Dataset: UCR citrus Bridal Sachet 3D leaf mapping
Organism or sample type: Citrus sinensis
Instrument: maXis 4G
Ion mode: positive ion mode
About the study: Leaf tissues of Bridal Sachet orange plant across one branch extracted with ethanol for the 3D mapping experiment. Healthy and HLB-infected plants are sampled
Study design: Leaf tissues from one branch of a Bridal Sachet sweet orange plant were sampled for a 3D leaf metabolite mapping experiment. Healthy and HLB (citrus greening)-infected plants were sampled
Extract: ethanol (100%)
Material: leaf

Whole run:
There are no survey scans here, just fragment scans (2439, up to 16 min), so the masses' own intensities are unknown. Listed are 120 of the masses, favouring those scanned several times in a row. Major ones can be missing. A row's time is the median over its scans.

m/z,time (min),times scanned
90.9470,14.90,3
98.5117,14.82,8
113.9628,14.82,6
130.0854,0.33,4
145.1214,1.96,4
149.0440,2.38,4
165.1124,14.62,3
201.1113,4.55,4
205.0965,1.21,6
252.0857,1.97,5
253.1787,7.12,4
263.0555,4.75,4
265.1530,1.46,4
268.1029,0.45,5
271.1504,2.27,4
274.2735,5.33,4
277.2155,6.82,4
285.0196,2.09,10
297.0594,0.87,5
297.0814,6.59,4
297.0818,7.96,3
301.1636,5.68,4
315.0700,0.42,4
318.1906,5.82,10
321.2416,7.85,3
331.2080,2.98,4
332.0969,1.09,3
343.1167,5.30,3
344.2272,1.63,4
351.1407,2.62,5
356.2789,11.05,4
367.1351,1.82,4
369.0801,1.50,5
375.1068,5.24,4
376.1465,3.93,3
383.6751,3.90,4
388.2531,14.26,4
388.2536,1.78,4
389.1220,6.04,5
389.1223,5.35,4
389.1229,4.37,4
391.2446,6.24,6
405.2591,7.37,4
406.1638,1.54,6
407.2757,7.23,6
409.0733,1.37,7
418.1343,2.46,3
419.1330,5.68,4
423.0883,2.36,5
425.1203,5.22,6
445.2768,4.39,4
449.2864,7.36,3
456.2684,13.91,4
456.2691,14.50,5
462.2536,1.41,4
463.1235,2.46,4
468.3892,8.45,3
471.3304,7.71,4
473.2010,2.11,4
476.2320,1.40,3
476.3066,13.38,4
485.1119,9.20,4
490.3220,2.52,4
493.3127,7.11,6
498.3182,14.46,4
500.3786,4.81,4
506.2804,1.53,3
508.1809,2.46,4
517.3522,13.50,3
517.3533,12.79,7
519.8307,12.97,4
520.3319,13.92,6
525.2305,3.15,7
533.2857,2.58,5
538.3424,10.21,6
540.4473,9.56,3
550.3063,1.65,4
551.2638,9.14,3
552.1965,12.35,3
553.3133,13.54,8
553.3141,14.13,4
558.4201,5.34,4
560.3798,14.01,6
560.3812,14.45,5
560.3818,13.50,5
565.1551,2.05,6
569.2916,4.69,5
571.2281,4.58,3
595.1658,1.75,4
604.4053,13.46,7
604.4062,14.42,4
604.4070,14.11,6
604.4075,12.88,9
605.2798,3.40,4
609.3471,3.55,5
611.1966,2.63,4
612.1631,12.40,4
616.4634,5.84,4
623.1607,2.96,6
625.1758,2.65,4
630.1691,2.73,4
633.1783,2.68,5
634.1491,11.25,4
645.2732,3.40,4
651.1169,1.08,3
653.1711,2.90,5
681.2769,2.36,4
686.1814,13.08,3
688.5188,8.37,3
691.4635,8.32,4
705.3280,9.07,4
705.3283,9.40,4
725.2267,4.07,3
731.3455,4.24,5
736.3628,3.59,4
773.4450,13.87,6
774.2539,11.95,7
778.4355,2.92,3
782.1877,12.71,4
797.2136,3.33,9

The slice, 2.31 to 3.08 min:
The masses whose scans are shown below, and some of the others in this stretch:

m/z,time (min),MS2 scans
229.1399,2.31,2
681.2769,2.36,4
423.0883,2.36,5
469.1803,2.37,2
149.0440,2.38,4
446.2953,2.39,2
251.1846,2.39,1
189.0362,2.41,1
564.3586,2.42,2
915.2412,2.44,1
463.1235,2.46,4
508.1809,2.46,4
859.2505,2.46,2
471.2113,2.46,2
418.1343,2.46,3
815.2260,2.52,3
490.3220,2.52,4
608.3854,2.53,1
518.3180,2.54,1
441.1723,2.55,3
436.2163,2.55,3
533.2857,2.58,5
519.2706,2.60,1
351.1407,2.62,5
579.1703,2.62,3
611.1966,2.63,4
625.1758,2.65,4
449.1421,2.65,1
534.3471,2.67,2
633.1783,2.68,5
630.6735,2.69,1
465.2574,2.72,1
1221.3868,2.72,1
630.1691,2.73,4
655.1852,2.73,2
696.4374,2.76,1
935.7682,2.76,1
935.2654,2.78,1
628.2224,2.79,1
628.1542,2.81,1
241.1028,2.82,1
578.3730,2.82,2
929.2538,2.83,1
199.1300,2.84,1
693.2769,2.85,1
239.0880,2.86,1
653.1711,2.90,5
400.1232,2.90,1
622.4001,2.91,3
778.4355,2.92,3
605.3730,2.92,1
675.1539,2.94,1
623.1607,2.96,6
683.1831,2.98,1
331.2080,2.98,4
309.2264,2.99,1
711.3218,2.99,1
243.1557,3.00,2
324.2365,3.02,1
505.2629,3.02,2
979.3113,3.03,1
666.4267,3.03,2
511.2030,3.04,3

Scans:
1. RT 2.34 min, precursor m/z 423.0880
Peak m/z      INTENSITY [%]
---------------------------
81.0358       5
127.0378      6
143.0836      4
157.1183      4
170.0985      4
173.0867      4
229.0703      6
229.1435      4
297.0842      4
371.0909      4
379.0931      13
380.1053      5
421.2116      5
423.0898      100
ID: Best ion formula, uncertain: C17H20NaO11+. A better scan would help confirm this.

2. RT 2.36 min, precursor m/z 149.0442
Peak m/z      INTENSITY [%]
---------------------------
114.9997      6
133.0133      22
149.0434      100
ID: Best ion formula, uncertain: C5H9O5+. A better scan would help confirm this.
Peak formulas, by exact mass:
  133.0133 C4H5O5+
  149.0434 precursor
Structure candidates for C5H8O5 [M+H]+, most likely first:
  Ribono-1,4-lactone, O=C1OC(CO)C(O)C1O 13%
  not listed 87%

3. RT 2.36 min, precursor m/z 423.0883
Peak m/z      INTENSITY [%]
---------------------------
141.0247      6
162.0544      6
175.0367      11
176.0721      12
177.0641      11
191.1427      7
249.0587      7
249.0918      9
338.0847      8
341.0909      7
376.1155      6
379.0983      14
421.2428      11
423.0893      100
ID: Best ion formula, uncertain: C17H20NaO11+. A better scan would help confirm this.

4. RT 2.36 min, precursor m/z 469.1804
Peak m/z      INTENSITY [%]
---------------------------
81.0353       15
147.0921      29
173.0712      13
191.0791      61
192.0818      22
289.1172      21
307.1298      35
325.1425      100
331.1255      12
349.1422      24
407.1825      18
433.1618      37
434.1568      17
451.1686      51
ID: Losses from the precursor: H2O to 451.1686, C6H10O5 to 307.1298, C6H12O6 to 289.1172.

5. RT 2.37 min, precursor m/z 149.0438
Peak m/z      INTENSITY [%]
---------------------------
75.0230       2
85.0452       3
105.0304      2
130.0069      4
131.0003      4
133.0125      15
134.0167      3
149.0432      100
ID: Best ion formula, uncertain: C6H13S2+. A better scan would help confirm this.

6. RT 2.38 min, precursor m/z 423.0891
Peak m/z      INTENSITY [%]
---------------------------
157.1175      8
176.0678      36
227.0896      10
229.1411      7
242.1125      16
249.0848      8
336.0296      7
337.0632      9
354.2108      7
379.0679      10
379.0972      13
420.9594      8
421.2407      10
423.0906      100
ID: Best ion formula, uncertain: C17H20NaO11+. A better scan would help confirm this.

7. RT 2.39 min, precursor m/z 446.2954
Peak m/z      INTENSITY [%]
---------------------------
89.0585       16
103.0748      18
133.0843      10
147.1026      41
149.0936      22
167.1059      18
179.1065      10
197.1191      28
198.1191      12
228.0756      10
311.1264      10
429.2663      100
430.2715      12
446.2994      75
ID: Losses from the precursor: NH3 to 429.2663. Small ions: 89.0585 C4H9O2+.

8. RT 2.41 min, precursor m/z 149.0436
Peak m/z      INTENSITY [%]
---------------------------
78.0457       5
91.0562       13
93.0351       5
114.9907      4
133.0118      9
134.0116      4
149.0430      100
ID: Best ion formula, uncertain: C5H9O5+. A better scan would help confirm this.

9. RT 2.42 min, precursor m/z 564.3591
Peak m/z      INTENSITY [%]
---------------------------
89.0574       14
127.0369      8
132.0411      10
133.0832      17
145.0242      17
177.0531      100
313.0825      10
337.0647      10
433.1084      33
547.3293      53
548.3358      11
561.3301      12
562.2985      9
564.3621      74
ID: Likely dodecaethylene glycol, OCCOCCOCCOCCOCCOCCOCCOCCOCCOCCOCCOCCO (C24H50O13, [M+NH4]+). A better scan would help confirm this.
Peak formulas, by exact mass:
  177.0531 C10H9O3+
  547.3293 C24H51O13+
  564.3621 precursor
Structure candidates for C24H50O13 [M+NH4]+, most likely first:
  dodecaethylene glycol, OCCOCCOCCOCCOCCOCCOCCOCCOCCOCCOCCOCCO 78%
  not listed 22%

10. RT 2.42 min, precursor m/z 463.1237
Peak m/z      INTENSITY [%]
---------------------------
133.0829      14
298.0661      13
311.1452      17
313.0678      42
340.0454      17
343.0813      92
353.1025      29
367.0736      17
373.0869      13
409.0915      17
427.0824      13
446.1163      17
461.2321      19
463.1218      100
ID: Best ion formula, uncertain: C22H23O11+.
Peak formulas, by exact mass:
  313.0678 C17H13O6+
  343.0813 C18H15O7+
  353.1025 C20H17O6+
  373.0869 C19H17O8+
  409.0915 C22H17O8+
  463.1218 precursor

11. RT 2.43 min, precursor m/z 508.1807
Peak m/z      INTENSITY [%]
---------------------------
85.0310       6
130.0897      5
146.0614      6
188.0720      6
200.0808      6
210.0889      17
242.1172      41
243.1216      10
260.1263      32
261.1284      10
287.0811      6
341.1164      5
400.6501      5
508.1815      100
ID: Ion C24H30NO11+, likely [M+H]+ of C24H29NO11; structure open. A better scan would help confirm this.
Peak formulas, by exact mass:
  210.0889 C14H12NO+
  242.1172 C15H16NO2+
  260.1263 C15H18NO3+
  341.1164 C23H17O3+
  508.1815 precursor

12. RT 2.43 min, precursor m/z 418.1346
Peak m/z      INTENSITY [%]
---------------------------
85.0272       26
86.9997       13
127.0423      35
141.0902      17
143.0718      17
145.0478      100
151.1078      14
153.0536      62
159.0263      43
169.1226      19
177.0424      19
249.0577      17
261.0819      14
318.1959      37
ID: Best ion formula, uncertain: C17H24NO11+. A better scan would help confirm this.
Peak formulas, by exact mass:
  85.0272 C4H5O2+
  141.0902 C8H13O2+
  145.0478 C6H9O4+
  153.0536 C8H9O3+
  169.1226 C10H17O2+
  249.0577 C9H13O8+
  261.0819 C7H17O10+

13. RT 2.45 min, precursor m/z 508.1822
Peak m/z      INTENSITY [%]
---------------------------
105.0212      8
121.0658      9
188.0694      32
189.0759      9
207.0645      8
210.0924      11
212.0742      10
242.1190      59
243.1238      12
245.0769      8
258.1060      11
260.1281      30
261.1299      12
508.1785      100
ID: Ion C24H30NO11+, likely [M+H]+ of C24H29NO11; structure open. A better scan would help confirm this.
Peak formulas, by exact mass:
  121.0658 C8H9O+
  188.0694 C11H10NO2+
  189.0759 C8H13O5+
  207.0645 C11H11O4+
  210.0924 C14H12NO+
  212.0742 C6H14NO7+
  242.1190 C15H16NO2+
  260.1281 C15H18NO3+
  508.1785 precursor

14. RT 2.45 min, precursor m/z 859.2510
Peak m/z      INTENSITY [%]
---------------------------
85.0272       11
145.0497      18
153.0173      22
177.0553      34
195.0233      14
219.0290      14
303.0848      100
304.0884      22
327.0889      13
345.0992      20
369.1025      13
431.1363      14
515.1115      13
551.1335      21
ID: Best ion formula, uncertain: C37H47O23+.
Peak formulas, by exact mass:
  85.0272 C4H5O2+
  145.0497 C6H9O4+
  153.0173 C7H5O4+
  177.0553 C10H9O3+
  219.0290 C11H7O5+
  303.0848 C16H15O6+
  327.0889 C11H19O11+
  345.0992 C11H21O12+
  369.1025 C13H21O12+
  551.1335 C25H27O14+
Structure candidates for C37H46O23 [M+H]+, most likely first:
  COc1ccc(C2CC(=O)c3c(O)cc(OC4OC(COC5OC(C)C(O)C(O)C5O)C(O)C(O)C4OC4OC(COC(=O)CC(=O)O)C(O)C(O)C4O)cc3O2)cc1O (in silico) 10%
  not listed 90%

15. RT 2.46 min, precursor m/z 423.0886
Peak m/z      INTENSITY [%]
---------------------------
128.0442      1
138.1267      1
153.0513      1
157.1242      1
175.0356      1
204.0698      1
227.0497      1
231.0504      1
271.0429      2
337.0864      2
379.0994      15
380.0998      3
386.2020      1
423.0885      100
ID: Best ion formula, uncertain: C17H20NaO11+.
Peak formulas, by exact mass:
  153.0513 C6H10NaO3+
  175.0356 C8H8NaO3+
  231.0504 C9H11O7+
  337.0864 C14H18NaO8+
  379.0994 C16H20NaO9+
  423.0885 precursor

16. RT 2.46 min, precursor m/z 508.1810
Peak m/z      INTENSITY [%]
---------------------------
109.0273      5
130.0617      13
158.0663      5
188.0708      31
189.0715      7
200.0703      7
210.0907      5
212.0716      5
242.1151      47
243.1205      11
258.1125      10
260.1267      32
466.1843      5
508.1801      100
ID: Ion C24H30NO11+, likely [M+H]+ of C24H29NO11; structure open. A better scan would help confirm this.
Peak formulas, by exact mass:
  109.0273 C6H5O2+
  188.0708 C11H10NO2+
  200.0703 C12H10NO2+
  210.0907 C14H12NO+
  212.0716 C13H10NO2+
  242.1151 C15H16NO2+
  258.1125 C15H16NO3+
  260.1267 C15H18NO3+
  508.1801 precursor

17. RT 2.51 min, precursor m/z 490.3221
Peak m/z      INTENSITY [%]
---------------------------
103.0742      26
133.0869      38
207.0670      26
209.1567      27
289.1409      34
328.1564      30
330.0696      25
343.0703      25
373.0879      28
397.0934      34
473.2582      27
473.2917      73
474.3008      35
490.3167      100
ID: Ion formula C21H48NO11+; adduct and structure open. A better scan would help confirm this. Much of the strong signal is not assigned to this ion.

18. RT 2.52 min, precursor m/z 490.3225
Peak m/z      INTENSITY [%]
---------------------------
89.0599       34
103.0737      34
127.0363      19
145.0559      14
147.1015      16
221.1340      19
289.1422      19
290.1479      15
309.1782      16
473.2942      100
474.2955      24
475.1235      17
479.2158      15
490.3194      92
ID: Ion formula C21H48NO11+; adduct and structure open. A better scan would help confirm this.

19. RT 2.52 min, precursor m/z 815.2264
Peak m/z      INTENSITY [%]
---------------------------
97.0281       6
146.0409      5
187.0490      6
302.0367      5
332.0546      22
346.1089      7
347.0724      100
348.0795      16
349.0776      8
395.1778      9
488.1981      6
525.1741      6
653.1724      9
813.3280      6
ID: Best ion formula, uncertain: C35H43O22+.
Peak formulas, by exact mass:
  97.0281 C5H5O2+
  347.0724 C17H15O8+
  395.1778 C31H23+
  525.1741 C28H29O10+
Structure candidates for C35H42O22 [M+H]+, most likely first:
  COc1cc(-c2oc3c(OC)c(O)cc(O)c3c(=O)c2OC2OC(COC(=O)CC(C)(O)CC(=O)OC3OC(CO)C(O)C(O)C3O)C(O)C(O)C2O)ccc1O 13%
  not listed 87%

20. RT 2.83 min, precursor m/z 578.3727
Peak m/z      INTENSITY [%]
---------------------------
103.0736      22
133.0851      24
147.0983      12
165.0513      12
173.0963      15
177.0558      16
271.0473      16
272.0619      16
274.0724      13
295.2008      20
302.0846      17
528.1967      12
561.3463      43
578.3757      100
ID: Best ion formula, uncertain: C25H56NO13+.

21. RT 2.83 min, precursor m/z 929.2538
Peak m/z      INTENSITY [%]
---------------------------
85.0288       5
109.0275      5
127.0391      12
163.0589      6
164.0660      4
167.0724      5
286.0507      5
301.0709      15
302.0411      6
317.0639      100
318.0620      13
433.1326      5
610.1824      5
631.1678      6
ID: Ion C40H49O25+, likely [M+H-2H2O]+ of C40H52O27; structure open. Likely class: Flavonoids.
Peak formulas, by exact mass:
  85.0288 C4H5O2+
  109.0275 C6H5O2+
  127.0391 C6H7O3+
  163.0589 C6H11O5+
  301.0709 C16H13O6+
  317.0639 C16H13O7+
  433.1326 C18H25O12+

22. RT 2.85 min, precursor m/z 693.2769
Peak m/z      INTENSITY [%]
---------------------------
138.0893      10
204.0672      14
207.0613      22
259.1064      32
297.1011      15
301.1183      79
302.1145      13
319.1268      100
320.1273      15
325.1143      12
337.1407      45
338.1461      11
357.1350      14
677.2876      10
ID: Ion C35H41N4O11+, likely [M+H]+ of C35H40N4O11; structure open. A better scan would help confirm this.
Peak formulas, by exact mass:
  207.0613 C6H11N2O6+
  259.1064 C14H15N2O3+

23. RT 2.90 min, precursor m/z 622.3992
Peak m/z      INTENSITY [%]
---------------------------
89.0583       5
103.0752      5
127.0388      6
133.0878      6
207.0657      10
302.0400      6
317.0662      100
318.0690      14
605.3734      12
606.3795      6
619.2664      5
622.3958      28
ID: Best ion formula, uncertain: C27H60NO14+.

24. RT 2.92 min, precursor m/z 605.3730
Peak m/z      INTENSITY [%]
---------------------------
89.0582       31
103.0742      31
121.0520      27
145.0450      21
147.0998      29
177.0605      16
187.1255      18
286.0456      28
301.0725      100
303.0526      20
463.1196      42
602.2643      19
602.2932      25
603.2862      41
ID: Best ion formula, uncertain: C27H57O14+. A better scan would help confirm this.

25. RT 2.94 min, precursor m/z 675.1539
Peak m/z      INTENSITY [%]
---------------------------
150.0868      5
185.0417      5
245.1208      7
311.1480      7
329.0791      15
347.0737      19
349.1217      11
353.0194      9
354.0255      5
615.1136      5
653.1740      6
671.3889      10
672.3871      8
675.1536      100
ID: Best ion formula, uncertain: C29H32NaO17+.
Peak formulas, by exact mass:
  185.0417 C6H10NaO5+
  675.1536 precursor

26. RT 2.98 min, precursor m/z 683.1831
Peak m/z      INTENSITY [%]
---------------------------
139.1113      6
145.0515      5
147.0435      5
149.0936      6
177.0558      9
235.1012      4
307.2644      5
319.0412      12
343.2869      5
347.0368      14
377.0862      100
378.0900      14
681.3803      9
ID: Ion C30H35O18+, likely [M+H]+ of C30H34O18; structure open.
Peak formulas, by exact mass:
  139.1113 C9H15O+
  147.0435 C9H7O2+
  319.0412 C15H11O8+
  347.0368 C16H11O9+
  377.0862 C18H17O9+

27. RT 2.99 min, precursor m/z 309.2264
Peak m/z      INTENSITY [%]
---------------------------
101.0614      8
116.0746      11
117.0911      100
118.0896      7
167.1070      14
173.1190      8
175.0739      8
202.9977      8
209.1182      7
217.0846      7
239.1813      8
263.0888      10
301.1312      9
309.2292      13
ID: Ion C15H33O6+, likely [M+H]+ of C15H32O6; structure open. A better scan would help confirm this.
Peak formulas, by exact mass:
  117.0911 C6H13O2+
  167.1070 C10H15O2+
  309.2292 precursor
Structure candidates for C15H32O6 [M+H]+, most likely first:
  PPG (5), CC(O)COC(C)COC(C)COC(C)COC(C)CO 22%
  CC(O)COC(C)COCC(C)OCC(C)OCC(C)O 3%
  not listed 75%

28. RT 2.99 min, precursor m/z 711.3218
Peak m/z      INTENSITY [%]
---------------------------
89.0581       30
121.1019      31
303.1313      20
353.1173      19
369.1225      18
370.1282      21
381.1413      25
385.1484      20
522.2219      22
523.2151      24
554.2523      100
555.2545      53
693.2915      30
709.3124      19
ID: Small ions: 121.1019 C9H13+, 89.0581 C4H9O2+.

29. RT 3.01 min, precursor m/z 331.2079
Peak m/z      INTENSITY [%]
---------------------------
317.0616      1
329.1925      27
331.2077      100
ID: Comes out with scan 27, and together they fit one molecule, C15H32O6, as [M+H]+ there and [M+Na]+ here. So this ion is probably C15H32NaO6+.

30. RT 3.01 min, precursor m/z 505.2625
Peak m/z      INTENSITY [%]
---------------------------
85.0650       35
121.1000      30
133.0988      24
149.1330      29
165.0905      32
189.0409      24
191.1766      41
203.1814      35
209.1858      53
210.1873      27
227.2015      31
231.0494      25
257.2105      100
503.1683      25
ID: Best ion formula, uncertain: C24H41O11+. A better scan would help confirm this.

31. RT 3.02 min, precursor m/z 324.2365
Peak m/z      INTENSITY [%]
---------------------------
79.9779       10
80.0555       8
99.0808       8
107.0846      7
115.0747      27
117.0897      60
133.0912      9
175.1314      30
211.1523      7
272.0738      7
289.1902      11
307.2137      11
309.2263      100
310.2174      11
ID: Formula candidates: C15H34NO6+, score 0.56. The first would be C15H30O6 as [M+NH4]+. Under C15H34NO6+: peaks explained: 175.1314 C9H19O3+, 117.0897 C6H13O2+, 115.0747 C6H11O2+, 107.0846 C8H11+, 99.0808 C6H11O+.

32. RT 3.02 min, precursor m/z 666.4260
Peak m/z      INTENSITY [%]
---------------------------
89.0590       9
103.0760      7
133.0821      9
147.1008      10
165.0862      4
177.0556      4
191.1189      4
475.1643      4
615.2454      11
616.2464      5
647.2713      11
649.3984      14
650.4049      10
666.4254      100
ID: Best ion formula, uncertain: C29H64NO15+. A better scan would help confirm this.

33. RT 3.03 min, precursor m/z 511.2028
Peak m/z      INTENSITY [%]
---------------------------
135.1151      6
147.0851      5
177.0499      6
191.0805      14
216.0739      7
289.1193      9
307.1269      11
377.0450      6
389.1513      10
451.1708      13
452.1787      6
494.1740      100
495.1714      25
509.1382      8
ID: Losses from the precursor: NH3 to 494.1740. Formula candidates: C22H31N4O10+, score 0.41; C25H30F3N2O6+, score 0.22; C23H29F2N4O7+, score 0.15.

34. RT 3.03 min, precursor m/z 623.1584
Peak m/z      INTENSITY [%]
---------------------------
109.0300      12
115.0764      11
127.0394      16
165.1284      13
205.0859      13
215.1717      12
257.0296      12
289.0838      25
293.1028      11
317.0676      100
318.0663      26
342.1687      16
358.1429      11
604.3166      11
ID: Ion formula C28H31O16+; adduct and structure open. A better scan would help confirm this.
Peak formulas, by exact mass:
  115.0764 C6H11O2+
  127.0394 C6H7O3+
  205.0859 C12H13O3+
  257.0296 C10H9O8+
  289.0838 C19H13O3+
  293.1028 C15H17O6+
  317.0676 C9H17O12+

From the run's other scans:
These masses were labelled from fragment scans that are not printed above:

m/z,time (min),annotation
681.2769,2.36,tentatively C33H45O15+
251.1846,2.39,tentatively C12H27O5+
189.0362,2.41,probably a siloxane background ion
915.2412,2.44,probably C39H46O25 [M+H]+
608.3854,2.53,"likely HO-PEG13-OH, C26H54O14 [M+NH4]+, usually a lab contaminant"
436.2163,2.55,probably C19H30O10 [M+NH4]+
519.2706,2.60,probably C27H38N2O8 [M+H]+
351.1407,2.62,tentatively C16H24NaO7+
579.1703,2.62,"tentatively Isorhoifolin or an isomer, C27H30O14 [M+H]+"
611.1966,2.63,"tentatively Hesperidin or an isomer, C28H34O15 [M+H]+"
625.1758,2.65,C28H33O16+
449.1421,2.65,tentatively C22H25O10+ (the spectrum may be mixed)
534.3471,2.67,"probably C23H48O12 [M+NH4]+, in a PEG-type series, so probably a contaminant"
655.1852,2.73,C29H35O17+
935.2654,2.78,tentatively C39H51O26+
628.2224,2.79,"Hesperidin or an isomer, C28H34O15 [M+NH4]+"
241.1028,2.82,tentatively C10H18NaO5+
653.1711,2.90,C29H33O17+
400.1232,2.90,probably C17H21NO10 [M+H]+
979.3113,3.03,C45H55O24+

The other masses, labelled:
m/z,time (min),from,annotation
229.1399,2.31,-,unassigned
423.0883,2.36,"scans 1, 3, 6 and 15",tentatively C17H20NaO11+
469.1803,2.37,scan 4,unassigned
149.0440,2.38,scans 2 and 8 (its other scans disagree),tentatively C5H9O5+
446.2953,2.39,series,"probably an ethoxylated polymer, in a series 44.026 Da apart in neutral mass"
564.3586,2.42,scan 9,"likely dodecaethylene glycol, C24H50O13 [M+NH4]+, usually a lab contaminant"
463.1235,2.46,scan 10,tentatively C22H23O11+
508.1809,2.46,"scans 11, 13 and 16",probably C24H29NO11 [M+H]+
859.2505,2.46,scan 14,tentatively C37H47O23+
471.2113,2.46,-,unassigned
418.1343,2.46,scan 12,tentatively C17H24NO11+
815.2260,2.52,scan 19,tentatively C35H43O22+
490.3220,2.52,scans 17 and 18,"probably C21H48NO11+ (the spectrum may be mixed), in a PEG-type series, so probably a contaminant"
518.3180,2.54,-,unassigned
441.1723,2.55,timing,probably [M+Na]+ of the molecule that gives 436.2163 (C19H30O10)
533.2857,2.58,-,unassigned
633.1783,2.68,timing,probably [M+Na]+ of the molecule that gives 611.1966 (tentatively Hesperidin or an isomer)
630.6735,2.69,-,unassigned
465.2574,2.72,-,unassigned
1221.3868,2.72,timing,probably [2M+H]+ of the molecule that gives 628.2224 (Hesperidin or an isomer)
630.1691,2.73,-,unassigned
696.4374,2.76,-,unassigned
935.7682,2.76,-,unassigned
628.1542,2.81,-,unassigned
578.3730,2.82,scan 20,"tentatively C25H56NO13+, in a PEG-type series, so probably a contaminant"
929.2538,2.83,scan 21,probably C40H52O27 [M+H-2H2O]+
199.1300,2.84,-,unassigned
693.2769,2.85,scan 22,probably C35H40N4O11 [M+H]+
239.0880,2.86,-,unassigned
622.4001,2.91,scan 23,"tentatively C27H60NO14+, in a PEG-type series, so probably a contaminant"
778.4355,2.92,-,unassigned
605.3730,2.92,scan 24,tentatively C27H57O14+
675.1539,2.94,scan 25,tentatively C29H32NaO17+
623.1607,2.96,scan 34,probably C28H31O16+
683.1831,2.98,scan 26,probably C30H34O18 [M+H]+
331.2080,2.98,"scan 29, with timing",probably [M+Na]+ of the molecule that gives 309.2264 (C15H32O6)
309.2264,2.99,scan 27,probably C15H32O6 [M+H]+
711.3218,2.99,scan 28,unassigned
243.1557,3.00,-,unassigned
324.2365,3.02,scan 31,unassigned
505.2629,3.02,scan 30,tentatively C24H41O11+
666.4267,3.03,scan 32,"tentatively C29H64NO15+, in a PEG-type series, so probably a contaminant"
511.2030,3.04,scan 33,unassigned

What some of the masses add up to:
- At 2.55 min, 2 masses probably come from one molecule, C19H30O10: 436.2163 [M+NH4]+ and 441.1723 [M+Na]+.
- At 2.63 min, 2 masses probably come from one molecule, tentatively Hesperidin or an isomer (C28H34O15): 611.1966 [M+H]+ and 633.1783 [M+Na]+.
- At 2.79 min, 2 masses probably come from one molecule, Hesperidin or an isomer (C28H34O15): 628.2224 [M+NH4]+ and 1221.3868 [2M+H]+.
- At 2.99 min, 2 masses probably come from one molecule, C15H32O6: 309.2264 [M+H]+ and 331.2080 [M+Na]+.